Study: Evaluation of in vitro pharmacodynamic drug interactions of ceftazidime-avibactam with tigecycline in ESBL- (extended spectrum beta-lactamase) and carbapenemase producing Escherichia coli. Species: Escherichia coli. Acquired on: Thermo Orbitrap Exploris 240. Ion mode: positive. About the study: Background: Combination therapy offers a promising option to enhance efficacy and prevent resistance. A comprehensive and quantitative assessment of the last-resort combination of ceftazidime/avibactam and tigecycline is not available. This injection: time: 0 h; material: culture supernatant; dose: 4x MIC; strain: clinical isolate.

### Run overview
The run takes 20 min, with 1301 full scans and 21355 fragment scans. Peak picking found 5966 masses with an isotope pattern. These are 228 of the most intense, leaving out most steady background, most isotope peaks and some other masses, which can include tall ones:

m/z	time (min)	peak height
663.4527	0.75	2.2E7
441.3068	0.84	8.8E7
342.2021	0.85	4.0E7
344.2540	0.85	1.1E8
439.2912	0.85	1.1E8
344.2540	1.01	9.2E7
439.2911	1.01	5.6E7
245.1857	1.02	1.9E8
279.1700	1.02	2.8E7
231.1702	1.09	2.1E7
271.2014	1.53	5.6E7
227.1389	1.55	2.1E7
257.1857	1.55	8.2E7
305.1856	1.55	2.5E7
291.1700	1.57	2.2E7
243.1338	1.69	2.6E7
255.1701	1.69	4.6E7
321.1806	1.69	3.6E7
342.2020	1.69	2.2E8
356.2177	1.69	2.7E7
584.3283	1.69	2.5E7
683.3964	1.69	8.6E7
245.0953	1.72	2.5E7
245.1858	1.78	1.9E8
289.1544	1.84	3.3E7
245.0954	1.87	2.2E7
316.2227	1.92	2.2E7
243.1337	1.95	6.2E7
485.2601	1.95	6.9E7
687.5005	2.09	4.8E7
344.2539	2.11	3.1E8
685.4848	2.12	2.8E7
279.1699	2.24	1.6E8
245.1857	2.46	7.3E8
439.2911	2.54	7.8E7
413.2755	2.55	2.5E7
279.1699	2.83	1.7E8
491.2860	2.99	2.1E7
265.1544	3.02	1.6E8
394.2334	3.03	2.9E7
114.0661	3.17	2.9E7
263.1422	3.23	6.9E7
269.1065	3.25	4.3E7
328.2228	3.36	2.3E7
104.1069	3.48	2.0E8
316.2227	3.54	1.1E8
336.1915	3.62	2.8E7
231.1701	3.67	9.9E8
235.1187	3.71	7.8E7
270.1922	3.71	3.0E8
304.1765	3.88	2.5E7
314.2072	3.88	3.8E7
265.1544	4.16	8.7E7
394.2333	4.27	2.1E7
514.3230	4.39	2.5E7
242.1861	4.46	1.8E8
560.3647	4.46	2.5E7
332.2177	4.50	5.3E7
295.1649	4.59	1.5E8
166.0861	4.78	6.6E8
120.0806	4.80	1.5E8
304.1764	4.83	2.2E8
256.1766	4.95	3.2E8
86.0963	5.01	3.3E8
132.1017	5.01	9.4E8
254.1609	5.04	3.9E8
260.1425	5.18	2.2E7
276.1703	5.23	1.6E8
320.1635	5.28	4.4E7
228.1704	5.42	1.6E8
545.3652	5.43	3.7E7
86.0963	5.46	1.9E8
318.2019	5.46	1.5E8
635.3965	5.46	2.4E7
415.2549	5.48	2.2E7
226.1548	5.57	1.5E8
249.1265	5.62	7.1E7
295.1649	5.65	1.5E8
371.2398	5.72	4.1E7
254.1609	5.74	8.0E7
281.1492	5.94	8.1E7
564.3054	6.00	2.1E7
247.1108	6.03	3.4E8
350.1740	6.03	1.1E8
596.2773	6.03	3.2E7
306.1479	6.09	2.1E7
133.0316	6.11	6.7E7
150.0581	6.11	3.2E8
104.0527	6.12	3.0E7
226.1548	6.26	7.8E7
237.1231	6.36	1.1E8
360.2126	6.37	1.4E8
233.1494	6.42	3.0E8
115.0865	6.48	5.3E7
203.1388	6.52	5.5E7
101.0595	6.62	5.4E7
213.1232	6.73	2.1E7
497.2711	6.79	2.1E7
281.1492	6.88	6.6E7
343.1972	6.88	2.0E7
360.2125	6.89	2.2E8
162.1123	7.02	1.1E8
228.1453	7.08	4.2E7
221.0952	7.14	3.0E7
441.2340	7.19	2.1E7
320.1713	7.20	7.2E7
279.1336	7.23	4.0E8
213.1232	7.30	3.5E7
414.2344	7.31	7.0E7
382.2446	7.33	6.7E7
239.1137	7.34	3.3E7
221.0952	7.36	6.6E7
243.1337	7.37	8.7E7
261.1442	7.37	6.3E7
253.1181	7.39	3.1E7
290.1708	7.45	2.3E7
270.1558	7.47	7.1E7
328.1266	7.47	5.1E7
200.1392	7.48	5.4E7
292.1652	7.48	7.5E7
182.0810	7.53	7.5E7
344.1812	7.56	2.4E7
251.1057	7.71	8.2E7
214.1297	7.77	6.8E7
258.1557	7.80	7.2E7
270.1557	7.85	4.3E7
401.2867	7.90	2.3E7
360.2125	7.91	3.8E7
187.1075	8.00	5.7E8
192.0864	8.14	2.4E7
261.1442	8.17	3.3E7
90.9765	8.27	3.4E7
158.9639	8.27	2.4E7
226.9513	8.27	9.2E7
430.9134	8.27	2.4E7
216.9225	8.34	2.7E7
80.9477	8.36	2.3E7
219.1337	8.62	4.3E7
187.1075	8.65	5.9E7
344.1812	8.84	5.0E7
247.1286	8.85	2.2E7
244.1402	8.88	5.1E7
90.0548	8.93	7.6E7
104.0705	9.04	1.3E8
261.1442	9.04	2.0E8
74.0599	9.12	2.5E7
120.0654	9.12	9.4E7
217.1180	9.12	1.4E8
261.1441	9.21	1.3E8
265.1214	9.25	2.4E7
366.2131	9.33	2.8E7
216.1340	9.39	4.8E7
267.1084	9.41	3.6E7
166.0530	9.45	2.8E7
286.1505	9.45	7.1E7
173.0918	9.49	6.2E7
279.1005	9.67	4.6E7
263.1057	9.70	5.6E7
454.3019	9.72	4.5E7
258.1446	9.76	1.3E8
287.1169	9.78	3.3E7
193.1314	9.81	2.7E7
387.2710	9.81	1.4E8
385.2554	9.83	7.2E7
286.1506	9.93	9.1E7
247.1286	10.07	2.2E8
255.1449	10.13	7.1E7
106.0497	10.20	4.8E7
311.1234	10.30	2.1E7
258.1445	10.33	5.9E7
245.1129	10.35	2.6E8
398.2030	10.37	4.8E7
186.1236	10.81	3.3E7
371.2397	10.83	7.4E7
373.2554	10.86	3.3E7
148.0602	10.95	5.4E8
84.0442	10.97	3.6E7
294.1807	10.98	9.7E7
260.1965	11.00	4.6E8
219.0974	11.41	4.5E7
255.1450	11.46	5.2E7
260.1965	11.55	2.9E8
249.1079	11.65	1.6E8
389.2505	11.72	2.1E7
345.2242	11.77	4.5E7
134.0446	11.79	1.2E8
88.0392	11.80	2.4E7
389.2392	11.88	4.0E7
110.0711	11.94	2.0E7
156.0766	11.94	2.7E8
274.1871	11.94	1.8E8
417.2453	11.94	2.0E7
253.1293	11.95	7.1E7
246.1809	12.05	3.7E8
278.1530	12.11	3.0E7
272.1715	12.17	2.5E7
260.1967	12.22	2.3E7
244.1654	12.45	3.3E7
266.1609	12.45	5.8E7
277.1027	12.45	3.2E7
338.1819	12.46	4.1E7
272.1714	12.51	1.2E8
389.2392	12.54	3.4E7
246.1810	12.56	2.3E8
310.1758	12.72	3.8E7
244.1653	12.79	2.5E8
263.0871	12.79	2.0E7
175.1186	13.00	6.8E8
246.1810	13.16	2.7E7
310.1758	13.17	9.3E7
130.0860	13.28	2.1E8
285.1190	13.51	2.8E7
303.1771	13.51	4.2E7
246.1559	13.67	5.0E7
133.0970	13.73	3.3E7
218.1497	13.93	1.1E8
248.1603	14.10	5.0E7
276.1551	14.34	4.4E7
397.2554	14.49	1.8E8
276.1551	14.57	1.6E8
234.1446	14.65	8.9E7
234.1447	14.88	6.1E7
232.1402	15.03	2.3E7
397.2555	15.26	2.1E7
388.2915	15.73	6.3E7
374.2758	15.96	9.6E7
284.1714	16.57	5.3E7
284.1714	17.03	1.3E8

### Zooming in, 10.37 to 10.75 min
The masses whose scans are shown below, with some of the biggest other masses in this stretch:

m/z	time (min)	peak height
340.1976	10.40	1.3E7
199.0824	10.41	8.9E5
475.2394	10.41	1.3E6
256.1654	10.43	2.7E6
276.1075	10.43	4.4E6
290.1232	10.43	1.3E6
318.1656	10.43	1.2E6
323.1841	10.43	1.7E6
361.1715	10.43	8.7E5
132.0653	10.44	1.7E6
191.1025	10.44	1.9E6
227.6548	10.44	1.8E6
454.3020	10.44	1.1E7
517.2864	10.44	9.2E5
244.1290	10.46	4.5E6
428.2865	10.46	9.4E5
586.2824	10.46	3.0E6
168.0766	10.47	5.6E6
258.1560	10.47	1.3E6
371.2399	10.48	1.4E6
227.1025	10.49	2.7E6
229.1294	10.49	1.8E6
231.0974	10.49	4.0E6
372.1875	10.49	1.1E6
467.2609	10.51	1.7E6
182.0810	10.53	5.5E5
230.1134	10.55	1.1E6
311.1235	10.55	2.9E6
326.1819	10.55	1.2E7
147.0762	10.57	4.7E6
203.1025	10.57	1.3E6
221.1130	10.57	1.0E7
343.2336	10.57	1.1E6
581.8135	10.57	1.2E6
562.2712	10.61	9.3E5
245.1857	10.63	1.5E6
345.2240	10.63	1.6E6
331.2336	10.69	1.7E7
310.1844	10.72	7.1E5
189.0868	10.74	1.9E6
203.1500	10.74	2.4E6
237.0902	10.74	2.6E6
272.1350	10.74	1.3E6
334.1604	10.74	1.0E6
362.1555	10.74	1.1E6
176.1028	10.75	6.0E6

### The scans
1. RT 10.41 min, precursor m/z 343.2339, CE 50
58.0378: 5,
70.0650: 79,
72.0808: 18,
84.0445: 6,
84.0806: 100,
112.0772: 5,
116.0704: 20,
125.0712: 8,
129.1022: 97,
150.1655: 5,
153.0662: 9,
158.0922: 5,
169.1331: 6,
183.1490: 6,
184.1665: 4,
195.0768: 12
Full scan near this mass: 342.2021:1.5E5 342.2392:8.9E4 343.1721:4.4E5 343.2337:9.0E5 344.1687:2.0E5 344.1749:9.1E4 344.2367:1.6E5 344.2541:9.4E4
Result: Tentatively Lys-Val-Pro, CC(C)C(NC(=O)C(N)CCCCN)C(=O)N1CCCC1C(=O)O or a related isomer (C16H30N4O4, [M+H]+). Likely class: Carboxylic acids and derivatives.
Fragment ions: 183.1490 C10H19N2O+ | 169.1331 C9H17N2O+ | 158.0922 C6H12N3O2+ | 153.0662 C7H9N2O2+ | 129.1022 C6H13N2O+ | 125.0712 C6H9N2O+ | 116.0704 C5H10NO2+ | 84.0806 C5H10N+ | 84.0445 C4H6NO+ | 72.0808 C4H10N+ | 70.0650 C4H8N+
Ranked candidates for C16H30N4O4 [M+H]+: Lys-Val-Pro, CC(C)C(NC(=O)C(N)CCCCN)C(=O)N1CCCC1C(=O)O, p=38% | Val-Lys-Pro, CC(C)C(N)C(=O)NC(CCCCN)C(=O)N1CCCC1C(=O)O, p=3% | not listed, p=59%

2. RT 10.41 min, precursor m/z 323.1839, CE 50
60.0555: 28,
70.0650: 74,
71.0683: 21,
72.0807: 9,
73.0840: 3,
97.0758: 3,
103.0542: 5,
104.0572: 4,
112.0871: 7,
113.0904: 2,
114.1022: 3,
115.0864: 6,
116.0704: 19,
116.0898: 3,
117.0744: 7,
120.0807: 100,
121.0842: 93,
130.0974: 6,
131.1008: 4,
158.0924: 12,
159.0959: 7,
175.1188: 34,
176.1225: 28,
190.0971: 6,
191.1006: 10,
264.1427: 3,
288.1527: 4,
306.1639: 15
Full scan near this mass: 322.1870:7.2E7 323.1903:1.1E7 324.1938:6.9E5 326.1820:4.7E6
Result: Low-mass fragments fit 158.0924 C6H12N3O2+, 130.0974 C5H12N3O+, 120.0807 C8H10N+, 116.0704 C5H10NO2+, 115.0864 C5H11N2O+, 112.0871 C5H10N3+, 72.0807 C4H10N+, 70.0650 C4H8N+. Formula: undetermined. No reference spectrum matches. The spectrum may be mixed.

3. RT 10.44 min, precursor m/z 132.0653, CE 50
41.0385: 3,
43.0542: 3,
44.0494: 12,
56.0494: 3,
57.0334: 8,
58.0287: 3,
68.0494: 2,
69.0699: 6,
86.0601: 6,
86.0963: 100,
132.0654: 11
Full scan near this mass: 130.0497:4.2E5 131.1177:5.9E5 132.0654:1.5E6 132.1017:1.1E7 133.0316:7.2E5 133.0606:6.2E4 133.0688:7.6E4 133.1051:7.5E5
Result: Composition C5H10NO3+; not identified further. Some main peaks are unassigned, so the spectrum may be mixed. The spectrum may be mixed.

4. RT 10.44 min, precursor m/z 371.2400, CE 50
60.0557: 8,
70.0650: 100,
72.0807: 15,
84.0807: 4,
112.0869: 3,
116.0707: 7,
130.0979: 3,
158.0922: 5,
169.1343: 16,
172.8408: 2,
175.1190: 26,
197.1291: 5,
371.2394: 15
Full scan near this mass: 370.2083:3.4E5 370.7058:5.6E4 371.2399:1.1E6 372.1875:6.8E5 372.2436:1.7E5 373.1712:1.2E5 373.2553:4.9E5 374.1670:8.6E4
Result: Tentatively prolylvalylarginine, CC(C)C(NC(=O)C1CCCN1)C(=O)NC(CCCN=C(N)N)C(=O)O or a related isomer (C16H30N6O4, [M+H]+). Likely class: Polypeptides.
Fragment ions: 371.2394 C16H31N6O4+ (precursor) | 197.1291 C10H17N2O2+ | 175.1190 C6H15N4O2+ | 169.1343 C9H17N2O+ | 158.0922 C6H12N3O2+ | 116.0707 C5H10NO2+ | 72.0807 C4H10N+ | 70.0650 C4H8N+

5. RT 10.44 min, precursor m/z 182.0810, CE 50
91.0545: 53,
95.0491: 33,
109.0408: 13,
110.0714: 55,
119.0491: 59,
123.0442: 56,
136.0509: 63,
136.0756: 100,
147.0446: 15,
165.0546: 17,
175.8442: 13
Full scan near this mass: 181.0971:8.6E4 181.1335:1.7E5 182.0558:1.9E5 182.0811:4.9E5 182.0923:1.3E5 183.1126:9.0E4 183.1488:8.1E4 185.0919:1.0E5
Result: Likely Tyrosine, NC(Cc1ccc(O)cc1)C(=O)O (C9H11NO3, [M+H]+). Likely class: Carboxylic acids and derivatives.
Fragment ions: 165.0546 C9H9O3+ | 147.0446 C9H7O2+ | 136.0756 C8H10NO+ tyrosine immonium | 136.0509 C8H8O2+• | 123.0442 C7H7O2+ | 119.0491 C8H7O+ | 95.0491 C6H7O+ (piece *c1ccc(O)cc1) | 91.0545 C7H7+ benzyl/tropylium
Ranked candidates for C9H11NO3 [M+H]+: Tyrosine, NC(Cc1ccc(O)cc1)C(=O)O, p=89% | not listed, p=11%

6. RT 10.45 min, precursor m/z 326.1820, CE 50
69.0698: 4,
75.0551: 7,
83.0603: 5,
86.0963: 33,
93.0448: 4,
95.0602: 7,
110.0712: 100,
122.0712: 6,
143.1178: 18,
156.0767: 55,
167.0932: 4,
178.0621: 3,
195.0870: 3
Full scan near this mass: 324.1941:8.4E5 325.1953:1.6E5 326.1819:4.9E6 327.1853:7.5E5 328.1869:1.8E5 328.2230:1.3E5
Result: Tentatively CCC(C)C(NC(=O)CN)C(=O)NC(Cc1cnc[nH]1)C(=O)O or a related isomer (C14H23N5O4, [M+H]+). Likely class: Polypeptides.
Fragment ions: 156.0767 C6H10N3O2+ | 143.1178 C7H15N2O+ | 122.0712 C6H8N3+ | 110.0712 C5H8N3+ | 95.0602 C5H7N2+ | 86.0963 C5H12N+ | 83.0603 C4H7N2+ | 75.0551 C2H7N2O+
Ranked candidates for C14H23N5O4 [M+H]+: CCC(C)C(NC(=O)CN)C(=O)NC(Cc1cnc[nH]1)C(=O)O, p=38% | CC(C)CC(NC(=O)CN)C(=O)NC(Cc1cnc[nH]1)C(=O)O, p=5% | not listed, p=57%

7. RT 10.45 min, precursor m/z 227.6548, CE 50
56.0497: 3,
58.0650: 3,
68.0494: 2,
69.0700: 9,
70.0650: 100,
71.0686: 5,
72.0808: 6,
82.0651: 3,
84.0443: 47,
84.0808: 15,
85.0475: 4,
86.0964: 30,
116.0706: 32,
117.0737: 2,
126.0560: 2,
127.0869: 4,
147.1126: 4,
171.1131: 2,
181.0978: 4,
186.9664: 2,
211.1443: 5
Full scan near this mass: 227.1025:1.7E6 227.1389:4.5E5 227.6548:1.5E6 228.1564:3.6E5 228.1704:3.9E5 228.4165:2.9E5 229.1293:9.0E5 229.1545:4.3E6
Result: Formula: undetermined. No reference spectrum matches.

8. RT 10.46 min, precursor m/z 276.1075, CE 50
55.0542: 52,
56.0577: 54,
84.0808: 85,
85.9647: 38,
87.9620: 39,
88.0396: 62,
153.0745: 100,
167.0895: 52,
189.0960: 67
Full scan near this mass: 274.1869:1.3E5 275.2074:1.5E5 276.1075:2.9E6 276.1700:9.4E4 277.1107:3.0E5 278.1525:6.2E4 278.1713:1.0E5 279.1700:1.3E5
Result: Composition C11H18NO7+; not identified further. This scan alone may not settle the call.

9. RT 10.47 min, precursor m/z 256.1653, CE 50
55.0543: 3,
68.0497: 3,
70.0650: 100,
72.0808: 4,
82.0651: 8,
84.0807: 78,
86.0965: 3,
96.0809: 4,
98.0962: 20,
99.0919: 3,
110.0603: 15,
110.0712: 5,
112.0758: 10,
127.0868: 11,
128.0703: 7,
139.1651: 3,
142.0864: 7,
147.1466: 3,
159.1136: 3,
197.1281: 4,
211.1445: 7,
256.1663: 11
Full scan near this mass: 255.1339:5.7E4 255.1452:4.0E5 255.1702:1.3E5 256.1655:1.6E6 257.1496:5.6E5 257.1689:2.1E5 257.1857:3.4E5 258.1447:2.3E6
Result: Tentative composition C12H22N3O3+.
Fragment ions: 256.1663 C12H22N3O3+ (precursor) | 211.1445 C11H19N2O2+ | 197.1281 C10H17N2O2+ | 142.0864 C7H12NO2+ | 128.0703 C6H10NO2+ | 127.0868 C6H11N2O+ | 112.0758 C6H10NO+ | 110.0712 C5H8N3+ | 110.0603 C6H8NO+ | 98.0962 C6H12N+ | 84.0807 C5H10N+ | 82.0651 C5H8N+ | 72.0808 C4H10N+ | 70.0650 C4H8N+

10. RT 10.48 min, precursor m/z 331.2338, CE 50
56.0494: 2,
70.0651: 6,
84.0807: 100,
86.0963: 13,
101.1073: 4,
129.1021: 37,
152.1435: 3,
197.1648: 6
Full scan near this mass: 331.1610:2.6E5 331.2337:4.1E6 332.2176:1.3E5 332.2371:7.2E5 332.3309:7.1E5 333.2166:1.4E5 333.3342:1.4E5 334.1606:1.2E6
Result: Ion C15H31N4O4+, likely [M+H]+ of C15H30N4O4; structure open.
Fragment ions: 197.1648 C11H21N2O+ | 129.1021 C6H13N2O+ | 86.0963 C5H12N+ | 84.0807 C5H10N+ | 70.0651 C4H8N+
Ranked candidates for C15H30N4O4 [M+H]+: Lys-Ile-Ala, CCC(C)C(NC(=O)C(N)CCCCN)C(=O)NC(C)C(=O)O, p=18% | Lys-Leu-Ala, CC(C)CC(NC(=O)C(N)CCCCN)C(=O)NC(C)C(=O)O, p=4% | not listed, p=78%

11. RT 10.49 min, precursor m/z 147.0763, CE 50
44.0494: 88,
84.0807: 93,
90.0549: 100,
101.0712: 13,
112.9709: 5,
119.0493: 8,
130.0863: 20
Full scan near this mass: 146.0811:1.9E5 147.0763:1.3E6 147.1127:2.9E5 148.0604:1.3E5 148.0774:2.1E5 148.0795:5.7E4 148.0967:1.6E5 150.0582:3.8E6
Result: Tentatively Glycyl-Alanine, CC(NC(=O)CN)C(=O)O or a related isomer (C5H10N2O3, [M+H]+). Likely class: Carboxylic acids and derivatives.
Fragment ions: 101.0712 C4H9N2O+ | 90.0549 C3H8NO2+ | 44.0494 C2H6N+

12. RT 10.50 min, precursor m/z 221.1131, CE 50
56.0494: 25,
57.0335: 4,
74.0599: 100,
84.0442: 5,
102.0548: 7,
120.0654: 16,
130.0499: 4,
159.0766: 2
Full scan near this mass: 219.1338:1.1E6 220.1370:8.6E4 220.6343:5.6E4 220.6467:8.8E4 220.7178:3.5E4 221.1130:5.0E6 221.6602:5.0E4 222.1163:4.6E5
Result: Tentatively threonyl-threonine, CC(O)C(N)C(=O)NC(C(=O)O)C(C)O or a related isomer (C8H16N2O5, [M+H]+).
Fragment ions: 120.0654 C4H10NO3+ | 102.0548 C4H8NO2+ | 84.0442 C4H6NO+ | 74.0599 C3H8NO+ | 56.0494 C3H6N+

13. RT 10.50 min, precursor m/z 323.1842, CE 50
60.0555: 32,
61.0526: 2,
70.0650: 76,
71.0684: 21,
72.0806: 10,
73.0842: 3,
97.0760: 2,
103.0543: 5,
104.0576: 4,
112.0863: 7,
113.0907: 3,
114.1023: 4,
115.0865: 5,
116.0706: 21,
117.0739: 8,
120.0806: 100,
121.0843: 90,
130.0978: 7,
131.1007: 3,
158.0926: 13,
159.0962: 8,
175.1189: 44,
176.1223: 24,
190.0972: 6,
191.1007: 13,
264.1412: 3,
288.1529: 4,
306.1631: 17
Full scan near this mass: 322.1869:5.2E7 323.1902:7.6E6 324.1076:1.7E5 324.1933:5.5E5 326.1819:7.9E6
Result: Low-mass fragments fit 158.0926 C6H12N3O2+, 130.0978 C5H12N3O+, 120.0806 C8H10N+, 116.0706 C5H10NO2+, 115.0865 C5H11N2O+, 72.0806 C4H10N+, 70.0650 C4H8N+. Formula: undetermined. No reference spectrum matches. The spectrum may be mixed.

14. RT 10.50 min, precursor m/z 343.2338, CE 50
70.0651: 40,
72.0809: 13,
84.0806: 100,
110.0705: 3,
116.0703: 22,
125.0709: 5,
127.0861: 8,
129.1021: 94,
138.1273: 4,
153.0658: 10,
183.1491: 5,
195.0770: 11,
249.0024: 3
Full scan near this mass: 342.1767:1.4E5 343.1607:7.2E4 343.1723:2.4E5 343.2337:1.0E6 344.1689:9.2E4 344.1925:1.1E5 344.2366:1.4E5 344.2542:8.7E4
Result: Tentatively Lys-Val-Pro, CC(C)C(NC(=O)C(N)CCCCN)C(=O)N1CCCC1C(=O)O or a related isomer (C16H30N4O4, [M+H]+). Likely class: Carboxylic acids and derivatives.
Fragment ions: 183.1491 C10H19N2O+ | 153.0658 C7H9N2O2+ | 138.1273 C9H16N+ | 129.1021 C6H13N2O+ | 127.0861 C6H11N2O+ | 125.0709 C6H9N2O+ | 116.0703 C5H10NO2+ | 84.0806 C5H10N+ | 72.0809 C4H10N+ | 70.0651 C4H8N+
Ranked candidates for C16H30N4O4 [M+H]+: Lys-Val-Pro, CC(C)C(NC(=O)C(N)CCCCN)C(=O)N1CCCC1C(=O)O, p=38% | Val-Lys-Pro, CC(C)C(N)C(=O)NC(CCCCN)C(=O)N1CCCC1C(=O)O, p=3% | not listed, p=59%

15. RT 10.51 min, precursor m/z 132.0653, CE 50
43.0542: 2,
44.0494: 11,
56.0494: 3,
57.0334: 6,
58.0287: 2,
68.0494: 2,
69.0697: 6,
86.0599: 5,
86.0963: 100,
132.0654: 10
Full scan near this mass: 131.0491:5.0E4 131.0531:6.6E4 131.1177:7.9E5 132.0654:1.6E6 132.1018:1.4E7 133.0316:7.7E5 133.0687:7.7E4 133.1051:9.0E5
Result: Composition C5H10NO3+; not identified further. Some main peaks are unassigned, so the spectrum may be mixed. The spectrum may be mixed.

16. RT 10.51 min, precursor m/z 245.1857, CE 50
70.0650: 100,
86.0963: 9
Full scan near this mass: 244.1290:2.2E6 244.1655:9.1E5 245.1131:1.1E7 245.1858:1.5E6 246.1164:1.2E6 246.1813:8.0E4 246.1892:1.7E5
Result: Ion C12H25N2O3+, likely [M+H]+ of C12H24N2O3; structure open. Likely class: Carboxylic acids and derivatives. The spectrum may be mixed.
Fragment ions: 86.0963 C5H12N+ | 70.0650 C4H8N+
Ranked candidates for C12H24N2O3 [M+H]+: Leucylleucine, CC(C)CC(N)C(=O)NC(CC(C)C)C(=O)O, p=21% | Ornithine-C7:0, CCCCCCC(=O)NC(CCCN)C(=O)O, p=4% | H-Leu-Ile-OH, CCC(C)C(NC(=O)C(N)CC(C)C)C(=O)O, p=4% | not listed, p=71%

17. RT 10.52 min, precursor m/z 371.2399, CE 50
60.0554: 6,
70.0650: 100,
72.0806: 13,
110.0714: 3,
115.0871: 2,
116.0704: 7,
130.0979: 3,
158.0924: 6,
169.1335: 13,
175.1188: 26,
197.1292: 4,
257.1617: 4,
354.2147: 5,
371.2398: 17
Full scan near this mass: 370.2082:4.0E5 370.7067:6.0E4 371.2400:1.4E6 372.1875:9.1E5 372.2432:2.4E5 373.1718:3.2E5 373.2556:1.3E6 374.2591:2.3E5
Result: Tentatively prolylvalylarginine, CC(C)C(NC(=O)C1CCCN1)C(=O)NC(CCCN=C(N)N)C(=O)O or a related isomer (C16H30N6O4, [M+H]+).
Fragment ions: 371.2398 C16H31N6O4+ (precursor) | 197.1292 C10H17N2O2+ | 175.1188 C6H15N4O2+ | 169.1335 C9H17N2O+ | 158.0924 C6H12N3O2+ | 116.0704 C5H10NO2+ | 72.0806 C4H10N+ | 70.0650 C4H8N+

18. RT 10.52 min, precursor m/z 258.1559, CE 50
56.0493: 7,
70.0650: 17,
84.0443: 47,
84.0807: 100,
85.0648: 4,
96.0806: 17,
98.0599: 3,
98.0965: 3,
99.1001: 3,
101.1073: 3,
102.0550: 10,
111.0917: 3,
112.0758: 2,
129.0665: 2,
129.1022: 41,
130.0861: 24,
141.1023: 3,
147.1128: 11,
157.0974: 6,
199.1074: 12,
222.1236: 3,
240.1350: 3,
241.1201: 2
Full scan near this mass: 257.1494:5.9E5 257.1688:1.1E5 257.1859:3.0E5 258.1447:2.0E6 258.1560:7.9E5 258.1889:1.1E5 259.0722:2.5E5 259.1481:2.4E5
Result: Tentative composition C10H20N5O3+. Likely class: Carboxylic acids and derivatives. The spectrum may be mixed.
Fragment ions: 199.1074 C9H15N2O3+ | 157.0974 C7H13N2O2+ | 147.1128 C6H15N2O2+ | 130.0861 C6H12NO2+ | 129.1022 C6H13N2O+ | 102.0550 C4H8NO2+ | 96.0806 C6H10N+ | 84.0807 C5H10N+ | 84.0443 C4H6NO+ | 70.0650 C4H8N+ | 56.0493 C3H6N+

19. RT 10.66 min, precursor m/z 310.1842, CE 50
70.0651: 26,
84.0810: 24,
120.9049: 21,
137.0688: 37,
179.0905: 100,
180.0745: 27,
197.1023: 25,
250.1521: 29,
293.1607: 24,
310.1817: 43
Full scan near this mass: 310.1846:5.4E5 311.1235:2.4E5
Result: Ion C12H25N5NaO3+, likely [M+Na]+ of C12H25N5O3; structure open.
Fragment ions: 310.1817 C12H25N5NaO3+ (precursor) | 250.1521 C11H21N3NaO2+ | 180.0745 C6H11N3NaO2+ | 179.0905 C6H12N4NaO+ | 137.0688 C5H10N2NaO+ | 84.0810 C5H10N+ | 70.0651 C4H8N+

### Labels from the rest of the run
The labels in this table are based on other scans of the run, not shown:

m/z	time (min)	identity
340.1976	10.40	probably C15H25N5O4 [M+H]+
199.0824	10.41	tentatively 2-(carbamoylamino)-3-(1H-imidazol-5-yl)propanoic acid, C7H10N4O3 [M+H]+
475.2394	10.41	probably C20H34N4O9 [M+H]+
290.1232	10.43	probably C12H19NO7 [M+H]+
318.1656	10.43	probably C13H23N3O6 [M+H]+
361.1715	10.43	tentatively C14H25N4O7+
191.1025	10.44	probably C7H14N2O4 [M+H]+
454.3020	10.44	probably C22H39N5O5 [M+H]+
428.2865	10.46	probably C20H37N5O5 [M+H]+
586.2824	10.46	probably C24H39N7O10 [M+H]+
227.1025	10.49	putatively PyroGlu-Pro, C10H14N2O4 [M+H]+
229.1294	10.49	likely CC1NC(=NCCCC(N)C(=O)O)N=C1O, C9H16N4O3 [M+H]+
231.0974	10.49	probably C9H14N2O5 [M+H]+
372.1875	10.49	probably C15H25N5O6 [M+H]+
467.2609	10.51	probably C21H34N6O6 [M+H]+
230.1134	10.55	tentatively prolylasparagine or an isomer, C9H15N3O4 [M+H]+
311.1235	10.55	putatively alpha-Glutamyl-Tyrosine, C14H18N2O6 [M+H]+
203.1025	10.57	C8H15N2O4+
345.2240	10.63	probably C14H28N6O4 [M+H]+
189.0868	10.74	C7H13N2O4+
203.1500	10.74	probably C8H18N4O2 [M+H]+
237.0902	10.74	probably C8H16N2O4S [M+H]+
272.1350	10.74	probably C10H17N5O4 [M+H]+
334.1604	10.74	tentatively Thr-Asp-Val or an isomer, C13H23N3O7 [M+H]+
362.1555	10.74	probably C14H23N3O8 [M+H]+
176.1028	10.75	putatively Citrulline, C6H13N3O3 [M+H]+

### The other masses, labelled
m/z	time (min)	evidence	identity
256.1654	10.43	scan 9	tentatively C12H22N3O3+
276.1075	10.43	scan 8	probably C11H18NO7+
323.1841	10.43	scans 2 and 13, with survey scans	probably an isotope peak of 322.1870
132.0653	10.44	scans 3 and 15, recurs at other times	probably C5H10NO3+ (the spectrum may be mixed) (perhaps background, or a peak's tail)
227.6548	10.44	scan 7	not assigned
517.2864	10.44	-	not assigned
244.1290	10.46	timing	probably [M+NH4]+ of the molecule that gives 227.1025 (putatively PyroGlu-Pro)
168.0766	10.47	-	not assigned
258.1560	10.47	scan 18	tentatively C10H20N5O3+ (the spectrum may be mixed)
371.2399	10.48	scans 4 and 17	tentatively prolylvalylarginine or an isomer, C16H30N6O4 [M+H]+
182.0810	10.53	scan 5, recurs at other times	likely Tyrosine, C9H11NO3 [M+H]+ (perhaps background, or a peak's tail)
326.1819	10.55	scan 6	tentatively CCC(C)C(NC(=O)CN)C(=O)NC(Cc1cnc[nH]1)C(=O)O or an isomer, C14H23N5O4 [M+H]+
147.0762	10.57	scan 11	tentatively Glycyl-Alanine or an isomer, C5H10N2O3 [M+H]+
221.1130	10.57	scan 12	tentatively threonyl-threonine or an isomer, C8H16N2O5 [M+H]+
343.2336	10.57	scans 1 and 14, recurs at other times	tentatively Lys-Val-Pro or an isomer, C16H30N4O4 [M+H]+ (perhaps background, or a peak's tail)
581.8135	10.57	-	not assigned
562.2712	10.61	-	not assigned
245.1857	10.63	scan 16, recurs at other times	probably C12H24N2O3 [M+H]+ (the spectrum may be mixed) (perhaps background, or a peak's tail)
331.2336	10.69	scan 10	probably C15H30N4O4 [M+H]+
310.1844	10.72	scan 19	probably C12H25N5O3 [M+Na]+

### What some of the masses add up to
- At 10.49 min, 2 masses probably come from one molecule, putatively PyroGlu-Pro (C10H14N2O4): 227.1025 [M+H]+ and 244.1290 [M+NH4]+.